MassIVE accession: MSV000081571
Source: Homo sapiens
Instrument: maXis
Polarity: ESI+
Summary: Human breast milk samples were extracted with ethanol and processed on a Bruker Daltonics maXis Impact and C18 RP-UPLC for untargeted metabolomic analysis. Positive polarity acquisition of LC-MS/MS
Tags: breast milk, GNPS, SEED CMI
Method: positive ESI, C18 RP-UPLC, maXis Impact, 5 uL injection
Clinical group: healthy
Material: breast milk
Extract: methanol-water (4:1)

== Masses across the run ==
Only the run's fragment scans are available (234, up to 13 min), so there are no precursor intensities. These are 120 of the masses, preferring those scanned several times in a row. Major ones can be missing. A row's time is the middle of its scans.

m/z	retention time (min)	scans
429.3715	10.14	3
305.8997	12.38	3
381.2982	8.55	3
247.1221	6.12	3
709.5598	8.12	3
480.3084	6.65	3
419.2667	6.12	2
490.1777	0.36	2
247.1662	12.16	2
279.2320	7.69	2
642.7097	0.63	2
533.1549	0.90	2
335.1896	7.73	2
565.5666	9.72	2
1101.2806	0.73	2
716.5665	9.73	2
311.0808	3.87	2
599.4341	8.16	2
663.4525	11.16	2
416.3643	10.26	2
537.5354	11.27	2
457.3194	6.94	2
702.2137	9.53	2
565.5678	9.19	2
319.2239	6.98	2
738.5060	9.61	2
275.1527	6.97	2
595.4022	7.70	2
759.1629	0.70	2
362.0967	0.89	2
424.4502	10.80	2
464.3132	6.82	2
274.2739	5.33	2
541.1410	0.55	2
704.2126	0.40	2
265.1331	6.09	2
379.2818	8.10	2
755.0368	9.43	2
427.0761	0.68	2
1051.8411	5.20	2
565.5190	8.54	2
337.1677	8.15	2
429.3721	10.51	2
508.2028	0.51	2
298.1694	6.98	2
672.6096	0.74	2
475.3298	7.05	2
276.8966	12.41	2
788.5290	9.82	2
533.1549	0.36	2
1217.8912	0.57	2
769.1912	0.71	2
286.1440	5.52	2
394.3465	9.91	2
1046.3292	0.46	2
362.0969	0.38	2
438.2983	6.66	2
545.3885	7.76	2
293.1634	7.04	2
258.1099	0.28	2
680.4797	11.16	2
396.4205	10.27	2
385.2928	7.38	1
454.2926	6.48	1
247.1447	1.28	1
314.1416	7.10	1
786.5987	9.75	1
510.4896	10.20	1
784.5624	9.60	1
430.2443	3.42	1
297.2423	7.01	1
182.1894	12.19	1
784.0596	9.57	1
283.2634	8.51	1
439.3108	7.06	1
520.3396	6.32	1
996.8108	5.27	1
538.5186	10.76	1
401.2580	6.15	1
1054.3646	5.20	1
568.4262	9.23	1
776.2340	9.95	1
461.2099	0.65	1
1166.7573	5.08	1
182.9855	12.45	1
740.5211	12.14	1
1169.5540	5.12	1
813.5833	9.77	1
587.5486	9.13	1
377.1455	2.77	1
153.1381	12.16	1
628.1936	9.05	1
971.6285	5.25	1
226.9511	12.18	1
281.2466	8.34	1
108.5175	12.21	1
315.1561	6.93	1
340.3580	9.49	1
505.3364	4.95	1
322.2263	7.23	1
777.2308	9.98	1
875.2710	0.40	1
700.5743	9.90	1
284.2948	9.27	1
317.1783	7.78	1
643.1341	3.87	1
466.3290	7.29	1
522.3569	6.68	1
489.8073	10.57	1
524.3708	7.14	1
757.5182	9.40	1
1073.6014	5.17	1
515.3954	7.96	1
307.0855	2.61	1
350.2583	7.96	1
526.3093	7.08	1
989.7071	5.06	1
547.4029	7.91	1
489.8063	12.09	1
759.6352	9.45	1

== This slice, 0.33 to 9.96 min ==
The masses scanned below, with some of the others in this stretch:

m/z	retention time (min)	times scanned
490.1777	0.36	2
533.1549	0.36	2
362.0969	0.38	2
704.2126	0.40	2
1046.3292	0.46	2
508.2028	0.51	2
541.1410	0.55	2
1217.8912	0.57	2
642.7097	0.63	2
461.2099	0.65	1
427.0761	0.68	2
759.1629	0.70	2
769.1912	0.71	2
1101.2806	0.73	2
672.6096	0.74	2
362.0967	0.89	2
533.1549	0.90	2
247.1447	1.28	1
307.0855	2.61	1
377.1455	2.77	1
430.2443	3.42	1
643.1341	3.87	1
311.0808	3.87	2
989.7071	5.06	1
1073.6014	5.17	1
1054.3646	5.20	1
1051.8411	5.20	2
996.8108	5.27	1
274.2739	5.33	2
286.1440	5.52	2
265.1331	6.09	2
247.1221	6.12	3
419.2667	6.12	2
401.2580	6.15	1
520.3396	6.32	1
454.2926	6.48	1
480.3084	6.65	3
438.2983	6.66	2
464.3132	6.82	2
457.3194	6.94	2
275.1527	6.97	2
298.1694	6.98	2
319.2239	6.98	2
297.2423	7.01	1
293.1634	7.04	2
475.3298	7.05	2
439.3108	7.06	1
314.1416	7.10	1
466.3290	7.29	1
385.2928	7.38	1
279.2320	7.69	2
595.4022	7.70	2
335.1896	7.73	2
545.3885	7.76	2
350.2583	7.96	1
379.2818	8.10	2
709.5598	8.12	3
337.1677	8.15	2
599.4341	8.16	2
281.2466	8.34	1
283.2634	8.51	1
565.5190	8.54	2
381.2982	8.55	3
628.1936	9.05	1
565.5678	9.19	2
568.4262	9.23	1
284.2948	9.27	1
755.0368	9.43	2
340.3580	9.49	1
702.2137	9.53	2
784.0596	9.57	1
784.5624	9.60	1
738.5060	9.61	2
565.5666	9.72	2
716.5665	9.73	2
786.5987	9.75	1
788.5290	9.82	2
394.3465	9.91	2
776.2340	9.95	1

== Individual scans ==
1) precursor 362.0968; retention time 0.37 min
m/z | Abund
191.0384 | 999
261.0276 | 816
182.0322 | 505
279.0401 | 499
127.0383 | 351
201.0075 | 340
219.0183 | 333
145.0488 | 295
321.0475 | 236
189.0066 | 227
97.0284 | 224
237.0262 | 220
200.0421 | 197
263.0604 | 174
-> Neutral losses: C6H12O6 to 182.0322. Small ions: 97.0284 C5H5O2+. Formula: undetermined. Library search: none.

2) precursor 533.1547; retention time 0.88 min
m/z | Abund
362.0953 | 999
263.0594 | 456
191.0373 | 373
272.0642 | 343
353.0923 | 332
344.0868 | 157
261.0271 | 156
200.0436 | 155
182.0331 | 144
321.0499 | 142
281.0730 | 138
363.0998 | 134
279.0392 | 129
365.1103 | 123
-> Neutral losses: C6H12O6 to 353.0923. Formula candidates: C20H29N4O11S+, score 0.15. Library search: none.

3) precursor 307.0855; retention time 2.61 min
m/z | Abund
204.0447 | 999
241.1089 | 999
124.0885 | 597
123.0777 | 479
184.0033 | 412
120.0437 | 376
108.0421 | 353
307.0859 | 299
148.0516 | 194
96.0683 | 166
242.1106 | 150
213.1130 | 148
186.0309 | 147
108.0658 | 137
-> Assigned ions: 241.1089 C13H13N4O+, 213.1130 C12H13N4+, 204.0447 C6H10N3O3S+, 120.0437 C7H6NO+, 108.0658 C3H10NO3+. [M+H]+ of C13H14N4O3S; best candidate, uncertain: Cc1cc(C)nc(NS(=O)(=O)c2ccc(NC=O)cc2)n1. Class: Benzene and substituted derivatives.
Chance of each structure for C13H14N4O3S [M+H]+: Cc1cc(C)nc(NS(=O)(=O)c2ccc(NC=O)cc2)n1 (0.70) | other (0.30)

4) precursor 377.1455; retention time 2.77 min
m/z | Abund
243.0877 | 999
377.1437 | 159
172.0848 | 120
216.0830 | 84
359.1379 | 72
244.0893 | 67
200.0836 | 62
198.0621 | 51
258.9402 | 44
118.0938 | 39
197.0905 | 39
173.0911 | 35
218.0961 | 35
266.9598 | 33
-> [M+H]+ of C17H20N4O6; best candidate, uncertain: Riboflavin, Cc1cc2nc3c(=O)[nH]c(=O)nc-3n(CC(O)C(O)C(O)CO)c2cc1C. A better scan would help confirm this.
Chance of each structure for C17H20N4O6 [M+H]+: Riboflavin, Cc1cc2nc3c(=O)[nH]c(=O)nc-3n(CC(O)C(O)C(O)CO)c2cc1C (0.54) | Cc1ccc2c(nc3c(=O)[nH]c(=O)nc-3n2CC(O)C(O)C(O)CO)c1C (0.08) | other (0.38)

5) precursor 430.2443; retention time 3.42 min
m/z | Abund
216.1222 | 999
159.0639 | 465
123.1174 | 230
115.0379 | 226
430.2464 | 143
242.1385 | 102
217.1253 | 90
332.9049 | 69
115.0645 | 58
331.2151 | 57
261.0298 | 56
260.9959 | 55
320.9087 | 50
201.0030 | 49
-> Ion formula probably C21H36NO8+. A better scan would help confirm this.

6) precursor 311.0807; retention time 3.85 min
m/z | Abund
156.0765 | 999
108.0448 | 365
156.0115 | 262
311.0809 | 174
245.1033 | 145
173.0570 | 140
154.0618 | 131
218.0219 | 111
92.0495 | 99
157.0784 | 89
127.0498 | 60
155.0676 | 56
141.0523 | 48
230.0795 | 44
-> Assigned ions: 156.0765 C6H10N3O2+, 108.0448 C6H6NO+. [M+H]+ of C12H14N4O4S, probably Sulfadimethoxine, COc1cc(NS(=O)(=O)c2ccc(N)cc2)nc(OC)n1. Class: Benzene and substituted derivatives.
Chance of each structure for C12H14N4O4S [M+H]+: Sulfadimethoxine, COc1cc(NS(=O)(=O)c2ccc(N)cc2)nc(OC)n1 (0.78) | sulphamoprine, COc1cc(OC)nc(NS(=O)(=O)c2ccc(N)cc2)n1 (0.09) | Sulfadoxine, COc1ncnc(NS(=O)(=O)c2ccc(N)cc2)c1OC (0.05) | other (0.08)

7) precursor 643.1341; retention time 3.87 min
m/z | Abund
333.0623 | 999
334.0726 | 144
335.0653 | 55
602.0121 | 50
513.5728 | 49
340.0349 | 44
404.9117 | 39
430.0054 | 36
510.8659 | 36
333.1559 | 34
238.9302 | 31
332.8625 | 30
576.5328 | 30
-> Appears at about the same time as scan 6, and together they fit one molecule, C12H14N4O4S, as [M+H]+ there and [2M+Na]+ here. The ion is then C24H28N8NaO8S2+.

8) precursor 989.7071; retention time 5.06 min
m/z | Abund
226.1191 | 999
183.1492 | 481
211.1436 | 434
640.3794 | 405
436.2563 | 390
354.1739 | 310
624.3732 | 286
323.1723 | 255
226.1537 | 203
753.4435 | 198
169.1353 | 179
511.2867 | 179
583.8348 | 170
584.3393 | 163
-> Formula: undetermined. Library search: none.

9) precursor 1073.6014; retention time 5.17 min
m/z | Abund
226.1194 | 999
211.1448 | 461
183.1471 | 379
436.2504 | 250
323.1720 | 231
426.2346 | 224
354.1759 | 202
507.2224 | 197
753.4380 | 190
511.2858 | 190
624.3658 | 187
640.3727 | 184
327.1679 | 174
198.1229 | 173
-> Formula: undetermined. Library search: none.

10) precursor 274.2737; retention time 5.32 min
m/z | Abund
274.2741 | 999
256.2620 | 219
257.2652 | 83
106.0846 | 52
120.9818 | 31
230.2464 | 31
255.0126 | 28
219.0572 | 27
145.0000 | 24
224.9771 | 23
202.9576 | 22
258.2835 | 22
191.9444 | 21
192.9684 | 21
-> Ion formula probably C16H36NO2+.

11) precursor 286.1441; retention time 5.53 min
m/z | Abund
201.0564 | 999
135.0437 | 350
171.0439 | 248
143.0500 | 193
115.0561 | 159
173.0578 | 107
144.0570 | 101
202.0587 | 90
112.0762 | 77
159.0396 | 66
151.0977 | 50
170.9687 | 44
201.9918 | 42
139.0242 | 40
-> Peaks explained: 171.0439 C11H7O2+, 143.0500 C10H7O+, 135.0437 C8H7O2+, 112.0762 C6H10NO+. The ion is C17H20NO3+.

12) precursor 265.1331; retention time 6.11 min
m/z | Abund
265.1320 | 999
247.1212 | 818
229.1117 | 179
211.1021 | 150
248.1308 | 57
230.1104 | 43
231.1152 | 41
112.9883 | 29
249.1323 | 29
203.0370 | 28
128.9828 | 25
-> Ion formula probably C17H17N2O+. A better scan would help confirm this.

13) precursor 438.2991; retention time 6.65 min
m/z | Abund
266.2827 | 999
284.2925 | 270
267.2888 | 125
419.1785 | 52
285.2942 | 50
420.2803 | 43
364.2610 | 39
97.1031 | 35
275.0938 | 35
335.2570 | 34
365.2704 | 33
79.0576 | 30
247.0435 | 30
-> The ion is C21H45NO6P+. A better scan would help confirm this.

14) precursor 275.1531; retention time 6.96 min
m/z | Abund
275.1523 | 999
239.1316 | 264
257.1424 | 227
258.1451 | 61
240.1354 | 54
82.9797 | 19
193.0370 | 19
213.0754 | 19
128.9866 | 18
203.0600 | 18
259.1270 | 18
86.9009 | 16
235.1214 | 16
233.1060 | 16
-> Neutral losses: H2O to 257.1424, 2 H2O to 239.1316. Formula: undetermined. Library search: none.

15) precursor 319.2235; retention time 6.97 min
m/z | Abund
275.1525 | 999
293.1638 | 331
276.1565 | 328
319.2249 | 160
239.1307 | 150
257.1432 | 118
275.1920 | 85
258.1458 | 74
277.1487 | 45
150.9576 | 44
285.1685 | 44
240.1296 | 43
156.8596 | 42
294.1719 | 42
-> Ion formula probably C18H32NaO3+. This ion alone may not settle the call. Much of the strong signal is not assigned to this ion.

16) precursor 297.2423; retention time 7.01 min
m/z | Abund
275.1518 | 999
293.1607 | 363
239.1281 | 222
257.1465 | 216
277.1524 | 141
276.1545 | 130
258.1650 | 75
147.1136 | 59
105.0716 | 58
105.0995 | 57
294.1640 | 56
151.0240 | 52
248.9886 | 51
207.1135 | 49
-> Ion formula probably C18H33O3+. A better scan would help confirm this. Much of the strong signal is not assigned to this ion.

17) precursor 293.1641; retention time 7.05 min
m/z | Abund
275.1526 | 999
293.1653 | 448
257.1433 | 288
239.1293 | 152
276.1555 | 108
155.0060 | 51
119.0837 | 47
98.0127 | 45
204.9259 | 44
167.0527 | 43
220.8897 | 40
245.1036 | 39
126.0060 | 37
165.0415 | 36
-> Neutral losses: H2O to 275.1526, 2 H2O to 257.1433. Formula candidates: C11H25N4O3S+, score 0.42. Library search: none.

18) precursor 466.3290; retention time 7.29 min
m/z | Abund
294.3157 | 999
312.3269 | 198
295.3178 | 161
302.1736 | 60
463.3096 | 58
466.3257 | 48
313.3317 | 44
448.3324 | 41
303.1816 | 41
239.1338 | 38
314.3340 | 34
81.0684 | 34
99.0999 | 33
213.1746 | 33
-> Tentatively the lipid LPE O-18:1 (C23H48NO6P, [M+H]+). A better scan would help confirm this.

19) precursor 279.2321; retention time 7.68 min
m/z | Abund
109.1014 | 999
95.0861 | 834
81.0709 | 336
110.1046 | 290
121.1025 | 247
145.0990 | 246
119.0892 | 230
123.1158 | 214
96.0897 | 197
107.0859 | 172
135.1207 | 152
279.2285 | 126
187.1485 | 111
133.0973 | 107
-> The ion is C18H31O2+.

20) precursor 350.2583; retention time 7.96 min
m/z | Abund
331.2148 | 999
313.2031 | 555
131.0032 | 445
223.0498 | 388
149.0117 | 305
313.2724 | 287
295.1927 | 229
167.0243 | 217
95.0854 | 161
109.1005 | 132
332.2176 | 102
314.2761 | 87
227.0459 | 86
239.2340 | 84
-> Small ions: 109.1005 C8H13+, 95.0854 C7H11+. Formula: undetermined. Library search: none.

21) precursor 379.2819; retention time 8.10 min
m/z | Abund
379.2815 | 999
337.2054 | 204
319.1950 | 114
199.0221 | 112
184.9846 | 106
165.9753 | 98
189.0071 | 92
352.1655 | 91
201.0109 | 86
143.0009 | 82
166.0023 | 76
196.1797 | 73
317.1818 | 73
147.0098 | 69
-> The ion is C21H40NaO4+. This ion alone may not settle the call.

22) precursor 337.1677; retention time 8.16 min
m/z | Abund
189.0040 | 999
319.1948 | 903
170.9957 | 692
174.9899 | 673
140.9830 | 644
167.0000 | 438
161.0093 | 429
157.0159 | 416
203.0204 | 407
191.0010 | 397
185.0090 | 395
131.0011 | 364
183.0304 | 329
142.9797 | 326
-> Likely metal adduct ion.

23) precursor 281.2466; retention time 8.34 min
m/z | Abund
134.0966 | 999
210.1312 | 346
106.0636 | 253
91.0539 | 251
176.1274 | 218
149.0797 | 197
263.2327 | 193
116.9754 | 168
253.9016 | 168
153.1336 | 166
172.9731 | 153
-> Formula: undetermined. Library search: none.

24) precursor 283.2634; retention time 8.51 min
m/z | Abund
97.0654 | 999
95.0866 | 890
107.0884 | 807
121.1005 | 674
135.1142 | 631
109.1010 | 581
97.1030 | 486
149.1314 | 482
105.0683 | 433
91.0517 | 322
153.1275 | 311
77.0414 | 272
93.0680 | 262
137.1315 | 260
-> Fragment formulas: 121.1005 C9H13+, 109.1010 C8H13+, 97.0654 C6H9O+. The ion is C18H35O2+. Much of the strong signal is not assigned to this ion.

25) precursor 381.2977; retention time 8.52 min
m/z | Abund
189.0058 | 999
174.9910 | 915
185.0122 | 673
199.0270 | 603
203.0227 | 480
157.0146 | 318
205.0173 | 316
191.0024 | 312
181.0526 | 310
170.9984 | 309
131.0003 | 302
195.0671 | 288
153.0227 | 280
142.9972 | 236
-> Small ions: 142.9972 C5H3O5+. Formula: undetermined. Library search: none.

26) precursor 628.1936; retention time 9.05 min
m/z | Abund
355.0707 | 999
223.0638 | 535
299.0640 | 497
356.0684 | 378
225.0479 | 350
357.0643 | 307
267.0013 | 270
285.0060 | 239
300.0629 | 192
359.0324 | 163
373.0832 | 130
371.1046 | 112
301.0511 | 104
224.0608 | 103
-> Likely siloxane background ion.

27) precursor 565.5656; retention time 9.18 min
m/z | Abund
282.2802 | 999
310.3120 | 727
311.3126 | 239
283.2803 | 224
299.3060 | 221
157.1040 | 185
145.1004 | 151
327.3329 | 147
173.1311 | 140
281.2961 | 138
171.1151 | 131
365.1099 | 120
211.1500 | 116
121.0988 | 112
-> Assigned ions: 310.3120 C20H40NO+, 299.3060 C18H39N2O+, 282.2802 C18H36NO+. Ion formula probably C36H73N2O2+.
Chance of each structure for C36H72N2O2 [M+H]+: N-[2-(hexadecanoylamino)ethyl]octadecanamide, CCCCCCCCCCCCCCCCCC(=O)NCCNC(=O)CCCCCCCCCCCCCCC (0.34) | N-[4-(hexadecanoylamino)butyl]hexadecanamide, CCCCCCCCCCCCCCCC(=O)NCCCCNC(=O)CCCCCCCCCCCCCCC (0.03) | other (0.63)

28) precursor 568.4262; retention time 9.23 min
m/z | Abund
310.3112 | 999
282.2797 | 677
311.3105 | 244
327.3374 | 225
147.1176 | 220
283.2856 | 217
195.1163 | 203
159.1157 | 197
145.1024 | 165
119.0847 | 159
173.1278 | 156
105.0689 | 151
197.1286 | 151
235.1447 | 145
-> Small ions: 147.1176 C11H15+, 119.0847 C9H11+. Formula: undetermined. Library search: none.

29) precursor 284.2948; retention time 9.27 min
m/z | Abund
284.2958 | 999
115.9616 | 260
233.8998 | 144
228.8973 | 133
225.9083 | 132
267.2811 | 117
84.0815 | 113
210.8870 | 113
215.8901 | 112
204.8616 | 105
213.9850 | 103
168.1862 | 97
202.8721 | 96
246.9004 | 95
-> Ion formula probably C18H38NO+. Much of the strong signal is not assigned to this ion.

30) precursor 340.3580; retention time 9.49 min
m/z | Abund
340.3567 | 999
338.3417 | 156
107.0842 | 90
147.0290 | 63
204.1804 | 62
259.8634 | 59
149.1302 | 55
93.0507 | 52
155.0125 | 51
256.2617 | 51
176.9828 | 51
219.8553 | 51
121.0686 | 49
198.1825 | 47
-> Ion formula probably C22H46NO+. A better scan would help confirm this.

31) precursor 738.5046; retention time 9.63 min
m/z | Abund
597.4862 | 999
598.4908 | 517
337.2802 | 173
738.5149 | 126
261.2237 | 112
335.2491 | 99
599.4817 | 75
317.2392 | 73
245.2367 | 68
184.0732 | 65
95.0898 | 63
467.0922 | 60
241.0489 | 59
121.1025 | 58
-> Neutral losses: C2H8NO4P to 597.4862. The ion is C41H73NO8P+.

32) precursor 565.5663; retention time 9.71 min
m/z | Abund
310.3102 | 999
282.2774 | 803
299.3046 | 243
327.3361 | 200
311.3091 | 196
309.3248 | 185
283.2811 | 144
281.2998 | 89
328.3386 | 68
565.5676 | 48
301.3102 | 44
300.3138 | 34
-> Likely N-[2-(hexadecanoylamino)ethyl]octadecanamide, CCCCCCCCCCCCCCCCCC(=O)NCCNC(=O)CCCCCCCCCCCCCCC or a close isomer (C36H72N2O2, [M+H]+). Class: Fatty Acyls. A better scan would help confirm this.

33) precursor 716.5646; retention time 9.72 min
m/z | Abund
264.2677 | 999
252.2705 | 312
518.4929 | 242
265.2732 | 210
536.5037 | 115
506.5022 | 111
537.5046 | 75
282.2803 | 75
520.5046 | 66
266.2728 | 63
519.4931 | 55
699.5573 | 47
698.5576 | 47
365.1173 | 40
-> Neutral losses: C6H12O6 to 536.5037. Tentatively the lipid HexCer 34:1;O3 (C40H77NO9, [M+H]+).

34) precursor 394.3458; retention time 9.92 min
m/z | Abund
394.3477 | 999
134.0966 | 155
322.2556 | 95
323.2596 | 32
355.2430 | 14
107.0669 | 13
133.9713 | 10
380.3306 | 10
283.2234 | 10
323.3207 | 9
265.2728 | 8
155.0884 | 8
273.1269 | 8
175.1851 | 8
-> Likely DODPA, CC(C)(C)CC(C)(C)c1ccc(Nc2ccc(C(C)(C)CC(C)(C)C)cc2)cc1 or a close isomer (C28H43N, [M+H]+). Class: Benzene and substituted derivatives. A better scan would help confirm this.
Chance of each structure for C28H43N [M+H]+: DODPA, CC(C)(C)CC(C)(C)c1ccc(Nc2ccc(C(C)(C)CC(C)(C)C)cc2)cc1 (0.43) | CCCCCC(C)(C)c1ccc(Nc2ccc(C(C)(C)CCCCC)cc2)cc1 (0.12) | CCC(C)(C)C(C)(C)c1ccc(Nc2ccc(C(C)(C)C(C)(C)CC)cc2)cc1 (0.04) | CCCC(C)C(C)(C)c1ccc(Nc2ccc(C(C)(C)C(C)CCC)cc2)cc1 (0.03) | other (0.38)

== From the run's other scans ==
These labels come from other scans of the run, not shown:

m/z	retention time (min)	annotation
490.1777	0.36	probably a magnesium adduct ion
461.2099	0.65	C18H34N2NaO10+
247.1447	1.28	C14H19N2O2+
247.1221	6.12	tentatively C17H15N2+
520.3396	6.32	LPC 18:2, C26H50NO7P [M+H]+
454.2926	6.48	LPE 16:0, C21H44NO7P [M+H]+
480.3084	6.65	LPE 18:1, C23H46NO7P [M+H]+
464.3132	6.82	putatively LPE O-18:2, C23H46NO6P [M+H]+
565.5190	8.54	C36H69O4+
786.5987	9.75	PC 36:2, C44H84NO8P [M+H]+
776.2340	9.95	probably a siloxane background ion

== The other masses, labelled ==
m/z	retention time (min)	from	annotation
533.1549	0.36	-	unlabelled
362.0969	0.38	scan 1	unlabelled
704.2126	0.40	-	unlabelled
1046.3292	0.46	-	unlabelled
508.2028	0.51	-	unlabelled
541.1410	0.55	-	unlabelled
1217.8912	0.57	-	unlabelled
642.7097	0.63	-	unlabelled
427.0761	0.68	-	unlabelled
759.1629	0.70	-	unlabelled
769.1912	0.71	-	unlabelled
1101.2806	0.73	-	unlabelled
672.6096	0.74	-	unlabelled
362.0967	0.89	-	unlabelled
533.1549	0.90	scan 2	unlabelled
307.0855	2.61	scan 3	tentatively Cc1cc(C)nc(NS(=O)(=O)c2ccc(NC=O)cc2)n1, C13H14N4O3S [M+H]+
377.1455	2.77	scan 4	tentatively Riboflavin, C17H20N4O6 [M+H]+
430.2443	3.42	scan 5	tentatively C21H36NO8+
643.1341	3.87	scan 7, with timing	probably [2M+Na]+ of the molecule that gives 311.0808 (likely Sulfadimethoxine), often an added standard
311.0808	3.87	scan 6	likely Sulfadimethoxine, C12H14N4O4S [M+H]+, often an added standard
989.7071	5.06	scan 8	unlabelled
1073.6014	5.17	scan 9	unlabelled
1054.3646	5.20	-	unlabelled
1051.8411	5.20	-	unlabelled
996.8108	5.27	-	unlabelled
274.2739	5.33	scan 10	tentatively C16H36NO2+
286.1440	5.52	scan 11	probably C17H20NO3+
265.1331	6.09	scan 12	tentatively C17H17N2O+
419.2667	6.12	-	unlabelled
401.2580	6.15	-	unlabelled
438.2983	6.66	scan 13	probably C21H45NO6P+
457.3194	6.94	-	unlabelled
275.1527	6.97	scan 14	unlabelled
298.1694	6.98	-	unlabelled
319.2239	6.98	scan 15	tentatively C18H32NaO3+ (the spectrum may be mixed)
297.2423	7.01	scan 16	tentatively C18H33O3+ (the spectrum may be mixed)
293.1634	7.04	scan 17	unlabelled
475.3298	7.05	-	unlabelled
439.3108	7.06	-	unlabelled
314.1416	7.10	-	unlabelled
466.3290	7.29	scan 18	tentatively LPE O-18:1, C23H48NO6P [M+H]+
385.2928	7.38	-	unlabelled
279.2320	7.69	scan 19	probably C18H31O2+
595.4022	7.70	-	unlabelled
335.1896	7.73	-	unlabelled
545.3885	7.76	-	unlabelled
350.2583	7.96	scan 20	unlabelled
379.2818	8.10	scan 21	probably C21H40NaO4+
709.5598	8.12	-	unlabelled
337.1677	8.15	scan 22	probably a metal adduct ion
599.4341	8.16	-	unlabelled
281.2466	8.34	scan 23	unlabelled
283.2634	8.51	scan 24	probably C18H35O2+ (the spectrum may be mixed)
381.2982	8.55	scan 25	unlabelled
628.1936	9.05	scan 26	probably a siloxane background ion
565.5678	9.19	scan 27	tentatively C36H73N2O2+
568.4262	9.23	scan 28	unlabelled
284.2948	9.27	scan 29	tentatively C18H38NO+ (the spectrum may be mixed)
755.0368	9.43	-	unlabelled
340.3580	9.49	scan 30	tentatively C22H46NO+
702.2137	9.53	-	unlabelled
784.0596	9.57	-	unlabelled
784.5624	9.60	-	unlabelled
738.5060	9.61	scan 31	probably C41H73NO8P+
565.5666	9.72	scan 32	likely N-[2-(hexadecanoylamino)ethyl]octadecanamide or an isomer, C36H72N2O2 [M+H]+, usually a lab contaminant
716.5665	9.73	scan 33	tentatively HexCer 34:1;O3, C40H77NO9 [M+H]+
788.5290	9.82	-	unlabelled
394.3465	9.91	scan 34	likely DODPA or an isomer, C28H43N [M+H]+, usually a lab contaminant

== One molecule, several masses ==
- At 3.87 min, 2 masses probably come from one molecule, likely Sulfadimethoxine (C12H14N4O4S), often an added standard: 311.0808 [M+H]+ and 643.1341 [2M+Na]+.